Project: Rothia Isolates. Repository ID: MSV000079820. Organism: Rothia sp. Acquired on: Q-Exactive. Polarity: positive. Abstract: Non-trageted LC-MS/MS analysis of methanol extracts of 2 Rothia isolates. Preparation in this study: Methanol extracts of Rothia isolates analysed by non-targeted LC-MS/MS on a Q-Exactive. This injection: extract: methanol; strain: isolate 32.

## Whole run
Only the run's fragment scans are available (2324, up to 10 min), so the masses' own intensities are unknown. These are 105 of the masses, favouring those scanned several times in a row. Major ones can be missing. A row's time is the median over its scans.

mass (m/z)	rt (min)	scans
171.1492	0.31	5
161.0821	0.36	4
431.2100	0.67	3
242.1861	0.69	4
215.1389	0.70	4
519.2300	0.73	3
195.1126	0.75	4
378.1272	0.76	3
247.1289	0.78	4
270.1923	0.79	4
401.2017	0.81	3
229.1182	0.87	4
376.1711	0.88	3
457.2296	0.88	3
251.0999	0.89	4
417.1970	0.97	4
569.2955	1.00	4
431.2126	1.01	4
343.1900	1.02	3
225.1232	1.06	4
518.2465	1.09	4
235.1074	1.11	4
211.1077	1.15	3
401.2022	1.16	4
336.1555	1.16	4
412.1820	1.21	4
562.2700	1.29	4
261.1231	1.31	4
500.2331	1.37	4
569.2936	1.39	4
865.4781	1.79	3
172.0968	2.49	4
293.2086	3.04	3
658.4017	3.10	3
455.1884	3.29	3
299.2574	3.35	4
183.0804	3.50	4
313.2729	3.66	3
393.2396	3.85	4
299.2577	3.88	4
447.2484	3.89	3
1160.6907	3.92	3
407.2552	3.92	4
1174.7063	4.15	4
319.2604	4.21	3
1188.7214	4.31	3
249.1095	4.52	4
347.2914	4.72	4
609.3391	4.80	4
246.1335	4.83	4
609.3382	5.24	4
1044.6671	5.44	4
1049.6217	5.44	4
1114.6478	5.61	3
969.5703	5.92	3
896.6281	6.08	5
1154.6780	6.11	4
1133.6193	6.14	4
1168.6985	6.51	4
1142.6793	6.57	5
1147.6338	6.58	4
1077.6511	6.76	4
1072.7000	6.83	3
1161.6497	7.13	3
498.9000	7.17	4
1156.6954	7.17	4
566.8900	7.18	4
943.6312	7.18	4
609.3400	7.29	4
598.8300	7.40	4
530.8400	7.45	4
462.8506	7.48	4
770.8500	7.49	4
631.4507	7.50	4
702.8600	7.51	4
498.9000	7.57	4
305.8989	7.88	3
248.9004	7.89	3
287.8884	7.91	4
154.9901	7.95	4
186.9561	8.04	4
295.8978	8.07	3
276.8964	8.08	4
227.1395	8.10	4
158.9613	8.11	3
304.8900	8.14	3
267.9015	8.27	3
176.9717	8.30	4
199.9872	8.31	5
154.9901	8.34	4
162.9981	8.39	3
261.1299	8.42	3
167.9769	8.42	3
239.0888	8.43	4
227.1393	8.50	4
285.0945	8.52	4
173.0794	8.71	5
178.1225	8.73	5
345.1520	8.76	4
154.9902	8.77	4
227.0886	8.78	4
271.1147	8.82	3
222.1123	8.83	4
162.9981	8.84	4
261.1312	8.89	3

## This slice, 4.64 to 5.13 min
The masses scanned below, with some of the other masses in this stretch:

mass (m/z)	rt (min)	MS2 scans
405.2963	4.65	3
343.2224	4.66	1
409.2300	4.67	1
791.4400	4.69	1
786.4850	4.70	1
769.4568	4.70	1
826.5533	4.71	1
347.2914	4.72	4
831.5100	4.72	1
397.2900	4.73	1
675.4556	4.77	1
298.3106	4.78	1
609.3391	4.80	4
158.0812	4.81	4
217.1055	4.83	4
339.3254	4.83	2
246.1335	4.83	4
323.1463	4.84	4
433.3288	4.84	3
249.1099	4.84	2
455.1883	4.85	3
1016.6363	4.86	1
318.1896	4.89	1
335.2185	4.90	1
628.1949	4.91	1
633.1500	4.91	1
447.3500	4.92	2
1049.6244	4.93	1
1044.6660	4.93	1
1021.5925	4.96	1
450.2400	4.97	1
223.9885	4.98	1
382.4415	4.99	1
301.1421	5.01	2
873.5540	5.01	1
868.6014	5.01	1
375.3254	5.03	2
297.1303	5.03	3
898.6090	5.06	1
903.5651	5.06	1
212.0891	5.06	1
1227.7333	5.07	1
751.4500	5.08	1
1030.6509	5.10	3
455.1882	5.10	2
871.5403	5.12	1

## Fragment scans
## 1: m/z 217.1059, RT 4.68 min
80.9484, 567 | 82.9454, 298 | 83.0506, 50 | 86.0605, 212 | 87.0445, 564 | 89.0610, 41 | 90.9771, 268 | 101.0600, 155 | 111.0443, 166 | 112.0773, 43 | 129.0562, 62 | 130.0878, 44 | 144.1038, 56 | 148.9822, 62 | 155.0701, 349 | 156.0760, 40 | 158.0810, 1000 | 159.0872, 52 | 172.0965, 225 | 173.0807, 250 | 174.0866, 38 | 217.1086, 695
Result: Small ions: 172.0965 C8H14NO3+, 158.0810 C7H12NO3+, 155.0701 C8H11O3+, 111.0443 C6H7O2+, 101.0600 C5H9O2+, 87.0445 C4H7O2+, 86.0605 C4H8NO+.

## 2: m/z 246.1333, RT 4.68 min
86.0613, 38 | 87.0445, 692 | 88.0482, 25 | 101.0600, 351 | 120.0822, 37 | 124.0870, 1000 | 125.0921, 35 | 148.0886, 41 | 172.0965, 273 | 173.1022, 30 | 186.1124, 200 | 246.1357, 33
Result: Likely formula C11H19NO5 ([M+H]+, ion C11H20NO5+). Estimated probability 0.91.
Peak formulas, by exact mass:
  87.0445 = C4H7O2+
  101.0600 = C5H9O2+
  172.0965 = C8H14NO3+ loss of C3H6O2
  186.1124 = C9H16NO3+ loss of C2H4O2
  246.1357 = C11H20NO5+ precursor
Structure candidates for C11H19NO5 [M+H]+, most likely first:
  CCC(=O)OCCN(CCOC(C)=O)C(C)=O (in silico) 14%
  CCC(=O)N(CCOC(C)=O)CCOC(C)=O (in silico) 5%
  not listed 81%

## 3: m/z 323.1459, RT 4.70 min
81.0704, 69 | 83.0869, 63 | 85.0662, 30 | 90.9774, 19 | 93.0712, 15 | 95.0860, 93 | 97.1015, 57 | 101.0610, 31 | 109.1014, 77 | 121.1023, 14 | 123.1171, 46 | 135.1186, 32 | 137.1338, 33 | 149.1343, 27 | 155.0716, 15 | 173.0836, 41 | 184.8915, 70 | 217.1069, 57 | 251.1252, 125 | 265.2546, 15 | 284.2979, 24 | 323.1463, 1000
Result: Tentative composition C15H24NaO6+. This scan alone may not settle the call. Estimated probability 0.79.
Peak formulas, by exact mass:
  81.0704 = C6H9+
  95.0860 = C7H11+
  97.1015 = C7H13+
  109.1014 = C8H13+
  123.1171 = C9H15+
  217.1069 = C10H17O5+
  251.1252 = C12H20NaO4+ loss of C3H4O2
  323.1463 = C15H24NaO6+ precursor

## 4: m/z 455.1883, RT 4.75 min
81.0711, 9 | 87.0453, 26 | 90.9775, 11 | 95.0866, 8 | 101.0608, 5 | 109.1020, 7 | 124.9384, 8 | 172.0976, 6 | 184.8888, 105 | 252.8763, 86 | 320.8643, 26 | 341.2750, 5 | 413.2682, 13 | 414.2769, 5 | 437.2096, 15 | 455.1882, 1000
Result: Ion formula C20H32NaO10+; adduct and structure open. Another ion of the same compound would help confirm this.

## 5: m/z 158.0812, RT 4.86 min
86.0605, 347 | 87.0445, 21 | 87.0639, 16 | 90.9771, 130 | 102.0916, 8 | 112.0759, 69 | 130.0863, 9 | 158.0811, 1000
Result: Ion formula C7H12NO3+; adduct and structure open. Estimated probability 1.00.
Peak formulas, by exact mass:
  86.0605 = C4H8NO+ loss of C3H4O2
  87.0445 = C4H7O2+ loss of C3H5NO
  112.0759 = C6H10NO+ loss of CH2O2
  158.0811 = C7H12NO3+ precursor

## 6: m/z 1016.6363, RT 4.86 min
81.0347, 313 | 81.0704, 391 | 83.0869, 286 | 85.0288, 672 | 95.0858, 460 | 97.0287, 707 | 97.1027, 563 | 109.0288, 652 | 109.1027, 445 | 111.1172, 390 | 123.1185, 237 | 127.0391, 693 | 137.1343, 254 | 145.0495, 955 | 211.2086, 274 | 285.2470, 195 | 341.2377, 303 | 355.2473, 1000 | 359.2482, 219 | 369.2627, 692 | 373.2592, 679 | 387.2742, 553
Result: Small ions: 145.0495 C6H9O4+, 127.0391 C6H7O3+, 111.1172 C8H15+, 109.0288 C6H5O2+, 97.0287 C5H5O2+, 95.0858 C7H11+, 85.0288 C4H5O2+, 81.0704 C6H9+.

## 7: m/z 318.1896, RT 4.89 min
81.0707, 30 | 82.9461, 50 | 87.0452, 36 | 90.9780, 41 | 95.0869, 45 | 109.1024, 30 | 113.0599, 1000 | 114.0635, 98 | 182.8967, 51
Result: Small ions: 113.0599 C6H9O2+. Candidate ion formulas, none certain: C15H28NO6+ 0.08.

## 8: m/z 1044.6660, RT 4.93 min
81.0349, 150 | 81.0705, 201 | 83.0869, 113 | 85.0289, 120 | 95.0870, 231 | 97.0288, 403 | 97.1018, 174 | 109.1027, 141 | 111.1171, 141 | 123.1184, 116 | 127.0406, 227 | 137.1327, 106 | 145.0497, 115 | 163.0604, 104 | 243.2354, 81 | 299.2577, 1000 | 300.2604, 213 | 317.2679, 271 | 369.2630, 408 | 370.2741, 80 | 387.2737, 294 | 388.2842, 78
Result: Small ions: 163.0604 C6H11O5+, 145.0497 C6H9O4+, 137.1327 C10H17+, 111.1171 C8H15+, 97.1018 C7H13+, 97.0288 C5H5O2+, 85.0289 C4H5O2+.

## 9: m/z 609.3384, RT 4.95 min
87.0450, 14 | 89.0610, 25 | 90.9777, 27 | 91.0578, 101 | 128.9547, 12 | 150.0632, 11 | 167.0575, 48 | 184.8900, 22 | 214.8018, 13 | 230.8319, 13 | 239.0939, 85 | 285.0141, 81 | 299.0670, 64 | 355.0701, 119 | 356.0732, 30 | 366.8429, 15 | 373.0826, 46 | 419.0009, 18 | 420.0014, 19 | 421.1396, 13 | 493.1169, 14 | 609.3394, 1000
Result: Reads as siloxane background ion. Estimated probability 0.95.

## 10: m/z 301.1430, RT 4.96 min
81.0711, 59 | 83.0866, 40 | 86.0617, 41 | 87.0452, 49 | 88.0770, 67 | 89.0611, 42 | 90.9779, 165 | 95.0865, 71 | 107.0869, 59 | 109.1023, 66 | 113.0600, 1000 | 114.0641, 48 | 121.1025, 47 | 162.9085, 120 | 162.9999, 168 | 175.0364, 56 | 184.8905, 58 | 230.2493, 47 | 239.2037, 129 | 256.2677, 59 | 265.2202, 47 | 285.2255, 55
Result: Small ions: 113.0600 C6H9O2+. Candidate ion formulas, none certain: C18H21O4+ 0.08.

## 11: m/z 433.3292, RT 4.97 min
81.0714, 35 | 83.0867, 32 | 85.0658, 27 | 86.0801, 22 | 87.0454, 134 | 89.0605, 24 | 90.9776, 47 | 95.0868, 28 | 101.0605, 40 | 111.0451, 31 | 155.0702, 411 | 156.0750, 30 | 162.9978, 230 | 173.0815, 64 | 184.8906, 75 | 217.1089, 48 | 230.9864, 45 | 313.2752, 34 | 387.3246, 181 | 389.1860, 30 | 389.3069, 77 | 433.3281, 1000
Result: Mass differences fit CH2O2 to 387.3246. Small ions: 155.0702 C8H11O3+.

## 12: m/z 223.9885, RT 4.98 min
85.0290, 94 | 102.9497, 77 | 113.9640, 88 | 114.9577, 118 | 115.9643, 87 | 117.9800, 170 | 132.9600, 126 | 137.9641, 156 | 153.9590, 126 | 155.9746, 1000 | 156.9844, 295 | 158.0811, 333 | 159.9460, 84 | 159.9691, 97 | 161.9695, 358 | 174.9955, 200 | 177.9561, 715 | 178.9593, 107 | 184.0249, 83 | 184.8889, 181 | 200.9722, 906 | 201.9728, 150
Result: Reads as inorganic or metal-containing ion. Estimated probability 0.80.

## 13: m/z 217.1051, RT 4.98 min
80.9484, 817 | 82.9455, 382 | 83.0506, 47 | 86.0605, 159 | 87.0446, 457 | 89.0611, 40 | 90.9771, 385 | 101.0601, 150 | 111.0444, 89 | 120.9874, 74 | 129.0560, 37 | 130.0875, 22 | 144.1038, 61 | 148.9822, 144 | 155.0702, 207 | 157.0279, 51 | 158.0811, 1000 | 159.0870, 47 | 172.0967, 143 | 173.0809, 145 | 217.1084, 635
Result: Small ions: 173.0809 C8H13O4+, 172.0967 C8H14NO3+, 158.0811 C7H12NO3+, 155.0702 C8H11O3+, 86.0605 C4H8NO+.

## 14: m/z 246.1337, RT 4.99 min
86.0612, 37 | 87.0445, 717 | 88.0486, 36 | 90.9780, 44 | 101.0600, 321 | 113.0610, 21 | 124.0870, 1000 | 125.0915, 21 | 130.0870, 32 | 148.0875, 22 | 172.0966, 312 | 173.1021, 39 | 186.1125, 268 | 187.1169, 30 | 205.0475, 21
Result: Likely formula C11H19NO5 ([M+H]+, ion C11H20NO5+). Estimated probability 0.91. Likely class: Carboxylic acids and derivatives.
Peak formulas, by exact mass:
  87.0445 = C4H7O2+
  101.0600 = C5H9O2+
  172.0966 = C8H14NO3+ loss of C3H6O2
  186.1125 = C9H16NO3+ loss of C2H4O2
Structure candidates for C11H19NO5 [M+H]+, most likely first:
  CCC(=O)OCCN(CCOC(C)=O)C(C)=O (in silico) 14%
  CCC(=O)N(CCOC(C)=O)CCOC(C)=O (in silico) 5%
  not listed 81%

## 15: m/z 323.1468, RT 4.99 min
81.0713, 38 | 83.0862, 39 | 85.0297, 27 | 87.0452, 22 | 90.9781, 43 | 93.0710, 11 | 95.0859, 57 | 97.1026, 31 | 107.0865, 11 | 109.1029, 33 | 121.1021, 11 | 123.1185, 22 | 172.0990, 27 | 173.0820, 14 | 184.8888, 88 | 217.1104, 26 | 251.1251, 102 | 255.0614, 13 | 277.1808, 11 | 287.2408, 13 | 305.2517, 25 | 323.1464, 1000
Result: Tentative composition C15H24NaO6+. This scan alone may not settle the call.

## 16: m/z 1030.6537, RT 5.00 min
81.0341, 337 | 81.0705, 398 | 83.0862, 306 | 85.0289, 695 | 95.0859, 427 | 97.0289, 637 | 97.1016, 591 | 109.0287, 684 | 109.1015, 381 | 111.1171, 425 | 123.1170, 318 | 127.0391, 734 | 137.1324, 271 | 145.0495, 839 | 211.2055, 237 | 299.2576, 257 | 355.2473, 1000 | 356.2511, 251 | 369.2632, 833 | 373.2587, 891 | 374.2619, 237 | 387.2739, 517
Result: Small ions: 145.0495 C6H9O4+, 137.1324 C10H17+, 127.0391 C6H7O3+, 123.1170 C9H15+, 111.1171 C8H15+, 109.1015 C8H13+, 109.0287 C6H5O2+, 97.1016 C7H13+, 97.0289 C5H5O2+, 95.0859 C7H11+, 85.0289 C4H5O2+, 81.0705 C6H9+.

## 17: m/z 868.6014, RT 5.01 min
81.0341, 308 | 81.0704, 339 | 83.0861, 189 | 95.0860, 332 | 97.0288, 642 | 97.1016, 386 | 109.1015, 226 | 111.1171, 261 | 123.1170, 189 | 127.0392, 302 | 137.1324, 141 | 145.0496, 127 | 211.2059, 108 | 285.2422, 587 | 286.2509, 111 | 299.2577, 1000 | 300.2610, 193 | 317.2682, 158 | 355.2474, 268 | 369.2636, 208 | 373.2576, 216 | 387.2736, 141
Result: Small ions: 145.0496 C6H9O4+, 137.1324 C10H17+, 127.0392 C6H7O3+, 123.1170 C9H15+, 111.1171 C8H15+, 109.1015 C8H13+, 97.1016 C7H13+, 97.0288 C5H5O2+, 95.0860 C7H11+, 83.0861 C6H11+, 81.0704 C6H9+, 81.0341 C5H5O+.

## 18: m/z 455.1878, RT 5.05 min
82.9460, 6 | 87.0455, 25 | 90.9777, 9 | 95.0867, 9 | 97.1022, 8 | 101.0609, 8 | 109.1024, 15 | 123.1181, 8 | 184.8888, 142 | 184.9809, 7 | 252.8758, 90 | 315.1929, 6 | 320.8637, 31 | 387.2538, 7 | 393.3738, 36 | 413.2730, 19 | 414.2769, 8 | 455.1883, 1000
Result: Ion formula C20H32NaO10+; adduct and structure open. Another ion of the same compound would help confirm this.

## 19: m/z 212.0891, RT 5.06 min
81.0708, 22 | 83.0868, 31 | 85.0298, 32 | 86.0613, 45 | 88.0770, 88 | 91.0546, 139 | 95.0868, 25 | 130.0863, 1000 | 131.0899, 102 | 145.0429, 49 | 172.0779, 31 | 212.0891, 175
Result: Likely formula C8H15NO4 ([M+Na]+, ion C8H15NNaO4+). Estimated probability 0.80. Likely class: Carboxylic acids and derivatives. Another ion of the same compound would help confirm this.
Peak formulas, by exact mass:
  91.0546 = C7H7+
  130.0863 = C6H12NO2+ loss of C2H3NaO2
  212.0891 = C8H15NNaO4+ precursor

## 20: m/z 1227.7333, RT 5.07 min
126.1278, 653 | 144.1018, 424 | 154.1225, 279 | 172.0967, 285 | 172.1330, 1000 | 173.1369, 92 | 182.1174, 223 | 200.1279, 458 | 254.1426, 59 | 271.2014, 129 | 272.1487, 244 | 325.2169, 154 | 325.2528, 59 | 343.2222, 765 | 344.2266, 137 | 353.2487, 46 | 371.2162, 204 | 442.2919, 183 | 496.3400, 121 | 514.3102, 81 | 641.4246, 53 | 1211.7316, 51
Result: Level 3: related to the [M+NH4]+ ion of valinomycin, CC1OC(=O)C(C(C)C)NC(=O)C(C(C)C)OC(=O)C(C(C)C)NC(=O)C(C)OC(=O)C(C(C)C)NC(=O)C(C(C)C)OC(=O)C(C(C)C)NC(=O)C(C)OC(=O)C(C(C)C)NC(=O)C(C(C)C)OC(=O)C(C(C)C)NC1=O, with +C5H9NO (+99.0684 Da). Likely C59H99N7O19, observed as [M+NH4]+. Treat the relationship as a lead only.
Peak formulas, by exact mass:
  126.1278 = C8H16N+
  144.1018 = C7H14NO2+
  154.1225 = C9H16NO+
  172.0967 = C8H14NO3+
  172.1330 = C9H18NO2+
  182.1174 = C10H16NO2+
  200.1279 = C10H18NO3+
  271.2014 = C14H27N2O3+
  272.1487 = C13H22NO5+
  325.2169 = C22H29O2+
  343.2222 = C17H31N2O5+
  514.3102 = C37H40NO+

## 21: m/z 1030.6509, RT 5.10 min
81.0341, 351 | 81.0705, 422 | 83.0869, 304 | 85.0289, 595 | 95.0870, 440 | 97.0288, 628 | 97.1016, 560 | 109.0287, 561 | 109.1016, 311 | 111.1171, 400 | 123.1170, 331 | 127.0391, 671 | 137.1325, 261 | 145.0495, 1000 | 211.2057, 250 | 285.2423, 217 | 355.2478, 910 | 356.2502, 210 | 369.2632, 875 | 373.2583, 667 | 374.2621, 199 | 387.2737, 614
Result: Small ions: 145.0495 C6H9O4+, 137.1325 C10H17+, 127.0391 C6H7O3+, 123.1170 C9H15+, 111.1171 C8H15+, 109.1016 C8H13+, 109.0287 C6H5O2+, 97.1016 C7H13+, 97.0288 C5H5O2+, 85.0289 C4H5O2+, 81.0705 C6H9+, 81.0341 C5H5O+.

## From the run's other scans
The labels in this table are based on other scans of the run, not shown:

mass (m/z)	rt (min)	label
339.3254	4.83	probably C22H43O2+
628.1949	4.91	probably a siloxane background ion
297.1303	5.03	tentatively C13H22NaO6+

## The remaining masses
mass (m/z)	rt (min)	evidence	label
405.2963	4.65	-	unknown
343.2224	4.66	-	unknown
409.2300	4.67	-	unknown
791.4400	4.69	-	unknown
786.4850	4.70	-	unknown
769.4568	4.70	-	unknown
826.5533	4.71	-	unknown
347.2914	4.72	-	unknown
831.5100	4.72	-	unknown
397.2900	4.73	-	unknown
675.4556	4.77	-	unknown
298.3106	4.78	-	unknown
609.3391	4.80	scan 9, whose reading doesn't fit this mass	unknown
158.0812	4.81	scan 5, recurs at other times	C7H12NO3+ (perhaps background, or a peak's tail)
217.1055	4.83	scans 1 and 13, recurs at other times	unknown (perhaps background, or a peak's tail)
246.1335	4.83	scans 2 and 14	probably C11H19NO5 [M+H]+
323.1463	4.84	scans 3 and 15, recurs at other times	tentatively C15H24NaO6+ (perhaps background, or a peak's tail)
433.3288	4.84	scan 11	unknown
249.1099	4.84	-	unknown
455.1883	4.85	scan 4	probably C20H32NaO10+
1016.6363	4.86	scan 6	unknown
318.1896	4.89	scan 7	unknown
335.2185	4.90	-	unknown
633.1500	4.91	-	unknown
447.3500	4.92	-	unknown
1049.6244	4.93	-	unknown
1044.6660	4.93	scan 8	unknown
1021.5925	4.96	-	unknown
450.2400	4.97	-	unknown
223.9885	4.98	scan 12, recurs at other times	probably an inorganic or metal-containing ion (perhaps background, or a peak's tail)
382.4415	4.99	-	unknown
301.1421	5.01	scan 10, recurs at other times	unknown (perhaps background, or a peak's tail)
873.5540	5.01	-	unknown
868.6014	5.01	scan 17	unknown
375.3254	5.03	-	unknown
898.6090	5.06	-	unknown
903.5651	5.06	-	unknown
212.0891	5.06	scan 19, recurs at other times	probably C8H15NO4 [M+Na]+ (perhaps background, or a peak's tail)
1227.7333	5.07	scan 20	probably C59H99N7O19 [M+NH4]+
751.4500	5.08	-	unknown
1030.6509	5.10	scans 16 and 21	unknown
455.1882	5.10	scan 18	probably C20H32NaO10+
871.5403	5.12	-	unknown